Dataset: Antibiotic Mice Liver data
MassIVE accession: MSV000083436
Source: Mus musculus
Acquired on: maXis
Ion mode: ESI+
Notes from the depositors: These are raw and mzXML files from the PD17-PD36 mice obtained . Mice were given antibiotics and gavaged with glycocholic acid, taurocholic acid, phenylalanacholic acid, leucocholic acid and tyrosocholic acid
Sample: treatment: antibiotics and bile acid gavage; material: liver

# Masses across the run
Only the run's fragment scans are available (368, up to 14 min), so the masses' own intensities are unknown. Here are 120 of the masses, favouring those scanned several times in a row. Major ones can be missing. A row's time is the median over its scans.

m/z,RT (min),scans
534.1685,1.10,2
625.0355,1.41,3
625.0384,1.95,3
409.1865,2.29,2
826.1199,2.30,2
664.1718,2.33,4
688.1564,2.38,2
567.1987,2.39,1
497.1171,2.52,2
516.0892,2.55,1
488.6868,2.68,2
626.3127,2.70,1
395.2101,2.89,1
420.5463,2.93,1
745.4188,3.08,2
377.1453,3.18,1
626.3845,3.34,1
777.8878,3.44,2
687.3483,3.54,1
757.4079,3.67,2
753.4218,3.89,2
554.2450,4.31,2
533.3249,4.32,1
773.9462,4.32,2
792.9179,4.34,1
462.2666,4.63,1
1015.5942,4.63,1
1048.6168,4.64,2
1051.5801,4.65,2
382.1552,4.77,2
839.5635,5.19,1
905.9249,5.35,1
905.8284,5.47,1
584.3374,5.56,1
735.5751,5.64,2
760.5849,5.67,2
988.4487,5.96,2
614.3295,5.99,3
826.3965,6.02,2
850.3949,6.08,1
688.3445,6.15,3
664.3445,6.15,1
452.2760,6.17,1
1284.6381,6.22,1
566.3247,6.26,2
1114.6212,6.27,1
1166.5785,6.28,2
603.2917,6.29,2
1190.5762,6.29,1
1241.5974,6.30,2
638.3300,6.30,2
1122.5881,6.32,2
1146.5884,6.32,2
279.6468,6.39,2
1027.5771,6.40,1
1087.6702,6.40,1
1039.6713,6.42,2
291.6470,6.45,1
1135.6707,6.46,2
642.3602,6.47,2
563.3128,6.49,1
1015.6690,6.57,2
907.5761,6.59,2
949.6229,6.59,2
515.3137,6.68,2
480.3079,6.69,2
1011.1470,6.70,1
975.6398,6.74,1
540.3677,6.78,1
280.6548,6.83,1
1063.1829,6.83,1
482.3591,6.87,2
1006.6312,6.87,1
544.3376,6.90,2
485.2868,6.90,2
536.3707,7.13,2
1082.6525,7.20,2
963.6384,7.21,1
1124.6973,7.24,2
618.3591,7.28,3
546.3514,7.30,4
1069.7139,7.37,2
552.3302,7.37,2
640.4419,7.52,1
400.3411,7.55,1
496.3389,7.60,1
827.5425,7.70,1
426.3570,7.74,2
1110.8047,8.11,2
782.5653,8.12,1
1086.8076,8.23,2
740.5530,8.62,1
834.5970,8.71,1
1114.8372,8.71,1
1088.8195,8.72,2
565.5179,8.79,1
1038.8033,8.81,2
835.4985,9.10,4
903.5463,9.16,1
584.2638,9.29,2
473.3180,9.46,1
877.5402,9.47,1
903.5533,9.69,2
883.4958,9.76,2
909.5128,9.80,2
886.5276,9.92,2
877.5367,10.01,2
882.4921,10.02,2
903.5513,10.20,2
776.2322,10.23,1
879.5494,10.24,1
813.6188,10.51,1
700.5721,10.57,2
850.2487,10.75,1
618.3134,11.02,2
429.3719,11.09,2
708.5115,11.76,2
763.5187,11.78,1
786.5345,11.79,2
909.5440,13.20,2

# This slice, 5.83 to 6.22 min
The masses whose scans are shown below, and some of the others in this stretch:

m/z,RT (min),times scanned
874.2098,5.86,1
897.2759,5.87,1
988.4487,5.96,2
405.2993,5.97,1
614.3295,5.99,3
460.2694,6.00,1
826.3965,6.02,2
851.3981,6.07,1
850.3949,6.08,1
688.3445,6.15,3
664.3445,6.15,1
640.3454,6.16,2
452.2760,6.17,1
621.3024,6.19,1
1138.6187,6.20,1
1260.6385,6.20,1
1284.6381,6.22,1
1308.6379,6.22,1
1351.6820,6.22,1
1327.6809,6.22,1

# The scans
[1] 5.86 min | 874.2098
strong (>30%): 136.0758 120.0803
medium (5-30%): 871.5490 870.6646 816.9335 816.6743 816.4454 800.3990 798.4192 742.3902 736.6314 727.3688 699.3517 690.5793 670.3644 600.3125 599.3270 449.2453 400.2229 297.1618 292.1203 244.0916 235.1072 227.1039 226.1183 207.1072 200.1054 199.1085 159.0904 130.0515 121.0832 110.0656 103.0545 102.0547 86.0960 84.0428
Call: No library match. No confident formula. Small ions: 136.0758 C8H10NO+, 120.0803 C8H10N+, 103.0545 C8H7+, 102.0547 C4H8NO2+, 86.0960 C5H12N+.

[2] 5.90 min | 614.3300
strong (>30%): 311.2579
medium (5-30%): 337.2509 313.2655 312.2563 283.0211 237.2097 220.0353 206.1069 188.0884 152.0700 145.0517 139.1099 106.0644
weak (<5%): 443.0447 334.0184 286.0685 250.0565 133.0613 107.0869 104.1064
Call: Best ion formula, uncertain: C27H53NO12P+. Confidence 0.62.
Peaks:
- m/z 337.2509 C24H33O+
- m/z 311.2579 C19H35O3+
- m/z 286.0685 C8H17NO8P+
- m/z 283.0211 C8H12O9P+
- m/z 220.0353 C7H11NO5P+
- m/z 152.0700 C8H10NO2+
- m/z 106.0644 C7H8N+
Possible structures for C27H52NO12P [M+H]+ (probability):
- CCCCCCC=CCCCCCCCC(=O)OC(CO)COP(=O)(O)OCCNCC1(O)OCC(O)C(O)C1O (in silico) 0.09
- CCCCCCC=CCCCCCCCC(=O)OCC(O)COP(=O)(O)OCCNCC1(O)OCC(O)C(O)C1O (in silico) 0.05
- something else 0.86

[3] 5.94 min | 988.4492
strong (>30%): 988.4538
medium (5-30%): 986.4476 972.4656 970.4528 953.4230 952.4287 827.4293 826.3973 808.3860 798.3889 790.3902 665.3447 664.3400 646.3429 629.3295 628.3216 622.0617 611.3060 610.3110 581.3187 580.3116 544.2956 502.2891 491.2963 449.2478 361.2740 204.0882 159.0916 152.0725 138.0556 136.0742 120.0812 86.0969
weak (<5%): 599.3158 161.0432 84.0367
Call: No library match. No confident formula. Neutral losses: 2 H2O to 952.4287, C6H10O5 to 826.3973, C6H12O6 to 808.3860, C12H20O10 to 664.3400. Small ions: 159.0916 C10H11N2+.

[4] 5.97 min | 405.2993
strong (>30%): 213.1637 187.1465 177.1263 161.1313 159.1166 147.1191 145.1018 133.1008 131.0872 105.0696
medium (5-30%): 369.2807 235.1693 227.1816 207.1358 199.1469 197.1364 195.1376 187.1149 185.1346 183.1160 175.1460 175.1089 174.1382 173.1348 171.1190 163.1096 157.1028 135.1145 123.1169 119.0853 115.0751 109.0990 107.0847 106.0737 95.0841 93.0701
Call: The ion is C25H41O4+.

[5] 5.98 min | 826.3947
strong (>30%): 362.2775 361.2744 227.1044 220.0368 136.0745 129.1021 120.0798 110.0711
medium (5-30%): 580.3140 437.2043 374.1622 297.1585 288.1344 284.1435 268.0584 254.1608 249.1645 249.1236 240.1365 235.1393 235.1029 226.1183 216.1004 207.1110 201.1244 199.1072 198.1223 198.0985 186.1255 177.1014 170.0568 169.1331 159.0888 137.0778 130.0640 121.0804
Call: Best ion formula, uncertain: C44H56N7O7S+. Confidence 0.54.
Peaks:
- m/z 284.1435 C9H22N3O7+
- m/z 254.1608 C11H20N5O2+
- m/z 235.1393 C8H19N4O4+
- m/z 235.1029 C7H15N4O5+
- m/z 226.1183 C10H16N3O3+
- m/z 216.1004 C13H14NO2+
- m/z 207.1110 C9H13N5O+•
- m/z 201.1244 C12H15N3+•
- m/z 199.1072 C9H15N2O3+
- m/z 198.1223 C9H16N3O2+
- m/z 198.0985 C7H12N5O2+
- m/z 177.1014 C10H13N2O+
- m/z 169.1331 C9H17N2O+
- m/z 136.0745 C8H10NO+
- m/z 130.0640 C9H8N+
- m/z 129.1021 C6H13N2O+
- m/z 120.0798 C8H10N+
- m/z 110.0711 C5H8N3+

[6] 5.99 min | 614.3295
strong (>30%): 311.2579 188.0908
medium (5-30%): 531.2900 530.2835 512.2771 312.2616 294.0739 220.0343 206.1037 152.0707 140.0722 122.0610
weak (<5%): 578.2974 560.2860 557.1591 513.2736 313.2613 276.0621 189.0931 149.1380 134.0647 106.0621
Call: Best ion formula, uncertain: C27H53NO12P+. Confidence 0.59.
Peaks:
- m/z 531.2900 C23H48O11P+ loss of C4H5NO
- m/z 512.2771 C26H43NO7P+
- m/z 311.2579 C19H35O3+
- m/z 294.0739 C17H12NO4+
- m/z 188.0908 C8H14NO4+
- m/z 152.0707 C8H10NO2+
Possible structures for C27H52NO12P [M+H]+ (probability):
- CCCCCCC=CCCCCCCCC(=O)OCC(O)COP(=O)(O)OCCNCC1(O)OCC(O)C(O)C1O (in silico) 0.09
- CCCCCCC=CCCCCCCCC(=O)OC(CO)COP(=O)(O)OCCNCC1(O)OCC(O)C(O)C1O (in silico) 0.04
- something else 0.87

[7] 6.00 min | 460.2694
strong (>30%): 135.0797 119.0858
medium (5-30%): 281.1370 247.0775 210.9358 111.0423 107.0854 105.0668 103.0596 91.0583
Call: Best ion formula, uncertain: C26H38NO6+. A better scan would help confirm this. Confidence 0.70.
Peaks:
- m/z 281.1370 C15H21O5+
- m/z 135.0797 C9H11O+
- m/z 119.0858 C9H11+
- m/z 107.0854 C8H11+

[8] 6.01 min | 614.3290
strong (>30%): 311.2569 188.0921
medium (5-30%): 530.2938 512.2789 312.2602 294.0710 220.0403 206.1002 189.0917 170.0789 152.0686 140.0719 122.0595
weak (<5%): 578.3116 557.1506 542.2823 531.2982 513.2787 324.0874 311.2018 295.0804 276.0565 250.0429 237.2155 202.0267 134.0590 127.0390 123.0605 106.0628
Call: Best ion formula, uncertain: C27H53NO12P+.

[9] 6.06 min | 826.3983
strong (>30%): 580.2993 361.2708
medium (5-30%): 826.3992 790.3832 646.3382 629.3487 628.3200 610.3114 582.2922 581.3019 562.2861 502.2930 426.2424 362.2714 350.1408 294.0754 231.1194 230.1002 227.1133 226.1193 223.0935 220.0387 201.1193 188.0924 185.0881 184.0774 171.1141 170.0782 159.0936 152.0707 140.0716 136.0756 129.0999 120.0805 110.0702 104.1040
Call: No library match. No confident formula. Neutral losses: C12H20O10 to 502.2930. Small ions: 152.0707 C8H10NO2+, 136.0756 C8H10NO+, 120.0805 C8H10N+, 110.0702 C5H8N3+.

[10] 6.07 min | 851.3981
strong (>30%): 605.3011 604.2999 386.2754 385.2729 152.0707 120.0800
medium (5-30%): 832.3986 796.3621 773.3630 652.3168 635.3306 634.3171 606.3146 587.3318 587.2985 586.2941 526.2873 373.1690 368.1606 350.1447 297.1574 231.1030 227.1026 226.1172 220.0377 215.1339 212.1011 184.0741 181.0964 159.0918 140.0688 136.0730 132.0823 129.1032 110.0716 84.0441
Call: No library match. No confident formula. Small ions: 152.0707 C8H10NO2+, 120.0800 C8H10N+, 84.0441 C4H6NO+.

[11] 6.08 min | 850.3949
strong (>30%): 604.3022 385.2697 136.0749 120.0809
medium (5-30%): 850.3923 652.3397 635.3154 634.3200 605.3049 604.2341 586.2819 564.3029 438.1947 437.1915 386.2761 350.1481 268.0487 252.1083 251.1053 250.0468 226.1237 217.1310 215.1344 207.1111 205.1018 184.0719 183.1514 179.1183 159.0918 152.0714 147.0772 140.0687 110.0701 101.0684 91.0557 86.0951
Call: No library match. No confident formula. Small ions: 136.0749 C8H10NO+, 120.0809 C8H10N+.

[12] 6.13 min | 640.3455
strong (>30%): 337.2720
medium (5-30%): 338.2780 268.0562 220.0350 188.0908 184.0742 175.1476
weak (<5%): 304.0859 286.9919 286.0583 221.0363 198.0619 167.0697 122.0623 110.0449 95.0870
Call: The ion is C29H55NO12P+. Confidence 1.00. Likely class: Glycerophospholipids.
Peaks:
- m/z 337.2720 C21H37O3+
- m/z 268.0562 C8H15NO7P+
- m/z 220.0350 C11H8O5+•
- m/z 188.0908 C8H14NO4+
- m/z 175.1476 C13H19+
- m/z 167.0697 C9H11O3+
- m/z 110.0449 C2H8NO4+

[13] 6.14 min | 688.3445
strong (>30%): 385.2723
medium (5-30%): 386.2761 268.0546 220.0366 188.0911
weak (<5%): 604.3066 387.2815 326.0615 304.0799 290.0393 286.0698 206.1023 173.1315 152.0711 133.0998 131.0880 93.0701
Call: Best ion formula, uncertain: C33H55NO12P+. Confidence 0.66.
Peaks:
- m/z 385.2723 C25H37O3+
- m/z 304.0799 C15H14NO6+
- m/z 220.0366 C7H11NO5P+
- m/z 188.0911 C8H14NO4+
Possible structures for C33H54NO12P [M+H]+ (probability):
- CCC=CCC=CCC=CCC=CCC=CCC=CCCC(=O)OC(CO)COP(=O)(O)OCCNCC1(O)OCC(O)C(O)C1O 0.33
- CCC=CCC=CCC=CCC=CCC=CCC=CCCC(=O)OCC(O)COP(=O)(O)OCCNCC1(O)OCC(O)C(O)C1O 0.14
- something else 0.53

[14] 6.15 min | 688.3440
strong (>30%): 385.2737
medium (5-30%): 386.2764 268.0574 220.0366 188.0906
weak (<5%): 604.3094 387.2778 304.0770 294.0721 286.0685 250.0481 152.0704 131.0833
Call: Best ion formula, uncertain: C33H55NO12P+. Confidence 0.66.
Peaks:
- m/z 385.2737 C25H37O3+
- m/z 304.0770 C8H19NO9P+
- m/z 286.0685 C8H17NO8P+
- m/z 268.0574 C8H15NO7P+
- m/z 250.0481 C15H8NO3+
- m/z 220.0366 C7H11NO5P+
- m/z 188.0906 C8H14NO4+
- m/z 152.0704 C8H10NO2+
Possible structures for C33H54NO12P [M+H]+ (probability):
- CCC=CCC=CCC=CCC=CCC=CCC=CCCC(=O)OC(CO)COP(=O)(O)OCCNCC1(O)OCC(O)C(O)C1O 0.33
- CCC=CCC=CCC=CCC=CCC=CCC=CCCC(=O)OCC(O)COP(=O)(O)OCCNCC1(O)OCC(O)C(O)C1O 0.14
- something else 0.53

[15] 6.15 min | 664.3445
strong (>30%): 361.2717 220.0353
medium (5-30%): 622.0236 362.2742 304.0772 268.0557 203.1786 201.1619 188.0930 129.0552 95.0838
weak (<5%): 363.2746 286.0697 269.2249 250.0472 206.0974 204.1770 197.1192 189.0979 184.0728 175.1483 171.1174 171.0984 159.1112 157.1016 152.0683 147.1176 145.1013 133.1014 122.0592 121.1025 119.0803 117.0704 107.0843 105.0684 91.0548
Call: Likely formula C31H54NO12P ([M+H]+, ion C31H55NO12P+). Confidence 0.86.
Peaks:
- m/z 361.2717 C23H37O3+
- m/z 304.0772 C8H19NO9P+
- m/z 286.0697 C15H12NO5+
- m/z 269.2249 C20H29+
- m/z 220.0353 C7H11NO5P+
- m/z 203.1786 C15H23+
- m/z 133.1014 C10H13+
Possible structures for C31H54NO12P [M+H]+ (probability):
- CCCCCC=CCC=CCC=CCC=CCCCC(=O)OC(CO)COP(=O)(O)OCCNCC1(O)OCC(O)C(O)C1O (in silico) 0.15
- CCCCCC=CCC=CCC=CCC=CCCCC(=O)OCC(O)COP(=O)(O)OCCNCC1(O)OCC(O)C(O)C1O (in silico) 0.06
- something else 0.79

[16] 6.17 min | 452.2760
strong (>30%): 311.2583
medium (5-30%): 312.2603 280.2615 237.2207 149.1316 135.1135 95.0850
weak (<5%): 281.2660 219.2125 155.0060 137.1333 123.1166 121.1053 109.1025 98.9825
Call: Fragments are those of a lysophosphatidylethanolamine. Mass fits LPE 16:1, C21H42NO7P, as [M+H]+. Double-bond position and branching are not determined.
Peaks:
- m/z 280.2615 C18H34NO+
- m/z 237.2207 C16H29O+
- m/z 149.1316 C11H17+
- m/z 95.0850 C7H11+

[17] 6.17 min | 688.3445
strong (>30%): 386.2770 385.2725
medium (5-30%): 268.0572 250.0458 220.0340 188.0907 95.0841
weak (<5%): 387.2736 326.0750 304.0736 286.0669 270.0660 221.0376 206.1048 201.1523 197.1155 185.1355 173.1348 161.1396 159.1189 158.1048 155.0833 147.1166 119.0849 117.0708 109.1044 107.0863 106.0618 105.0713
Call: Best ion formula, uncertain: C33H55NO12P+. Confidence 0.66.
Peaks:
- m/z 385.2725 C25H37O3+
- m/z 268.0572 C8H15NO7P+
- m/z 250.0458 C8H13NO6P+
- m/z 188.0907 C8H14NO4+
Possible structures for C33H54NO12P [M+H]+ (probability):
- CCC=CCC=CCC=CCC=CCC=CCC=CCCC(=O)OC(CO)COP(=O)(O)OCCNCC1(O)OCC(O)C(O)C1O 0.33
- CCC=CCC=CCC=CCC=CCC=CCC=CCCC(=O)OCC(O)COP(=O)(O)OCCNCC1(O)OCC(O)C(O)C1O 0.14
- something else 0.53

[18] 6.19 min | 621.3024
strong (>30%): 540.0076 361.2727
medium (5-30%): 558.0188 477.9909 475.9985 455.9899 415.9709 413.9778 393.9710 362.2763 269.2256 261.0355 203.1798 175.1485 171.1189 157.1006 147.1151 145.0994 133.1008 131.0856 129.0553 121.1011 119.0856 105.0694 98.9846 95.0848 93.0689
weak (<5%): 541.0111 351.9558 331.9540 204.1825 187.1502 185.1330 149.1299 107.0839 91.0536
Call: A weak lead: LPI 20:4, C29H49O12P, [M+H]+. A better scan would help confirm this. Confidence 0.51.
Peaks:
- m/z 361.2727 C23H37O3+
- m/z 269.2256 C20H29+
- m/z 261.0355 C6H14O9P+
- m/z 157.1006 C12H13+
- m/z 133.1008 C10H13+
- m/z 131.0856 C10H11+
- m/z 121.1011 C9H13+
- m/z 119.0856 C9H11+
- m/z 105.0694 C8H9+
- m/z 98.9846 H4O4P+
- m/z 95.0848 C7H11+
- m/z 93.0689 C7H9+
- m/z 91.0536 C7H7+

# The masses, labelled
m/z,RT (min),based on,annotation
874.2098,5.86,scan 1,unknown
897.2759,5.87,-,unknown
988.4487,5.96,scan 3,unknown
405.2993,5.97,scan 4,probably C25H41O4+
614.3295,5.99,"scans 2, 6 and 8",tentatively C27H53NO12P+
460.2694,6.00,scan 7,tentatively C26H38NO6+
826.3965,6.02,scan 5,tentatively C44H56N7O7S+
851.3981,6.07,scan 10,unknown
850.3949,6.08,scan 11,unknown
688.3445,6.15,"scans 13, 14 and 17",tentatively C33H55NO12P+
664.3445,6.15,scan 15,probably C31H54NO12P [M+H]+
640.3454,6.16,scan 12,C29H55NO12P+
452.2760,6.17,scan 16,"LPE 16:1, C21H42NO7P [M+H]+"
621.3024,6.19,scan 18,"tentatively LPI 20:4, C29H49O12P [M+H]+"
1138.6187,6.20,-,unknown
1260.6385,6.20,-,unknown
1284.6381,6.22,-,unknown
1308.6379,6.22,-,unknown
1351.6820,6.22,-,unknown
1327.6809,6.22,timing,probably [2M+H]+ of the molecule that gives 664.3445 (C31H54NO12P)

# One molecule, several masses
- At 6.15 min, 2 masses probably come from one molecule, C31H54NO12P: 664.3445 [M+H]+ and 1327.6809 [2M+H]+.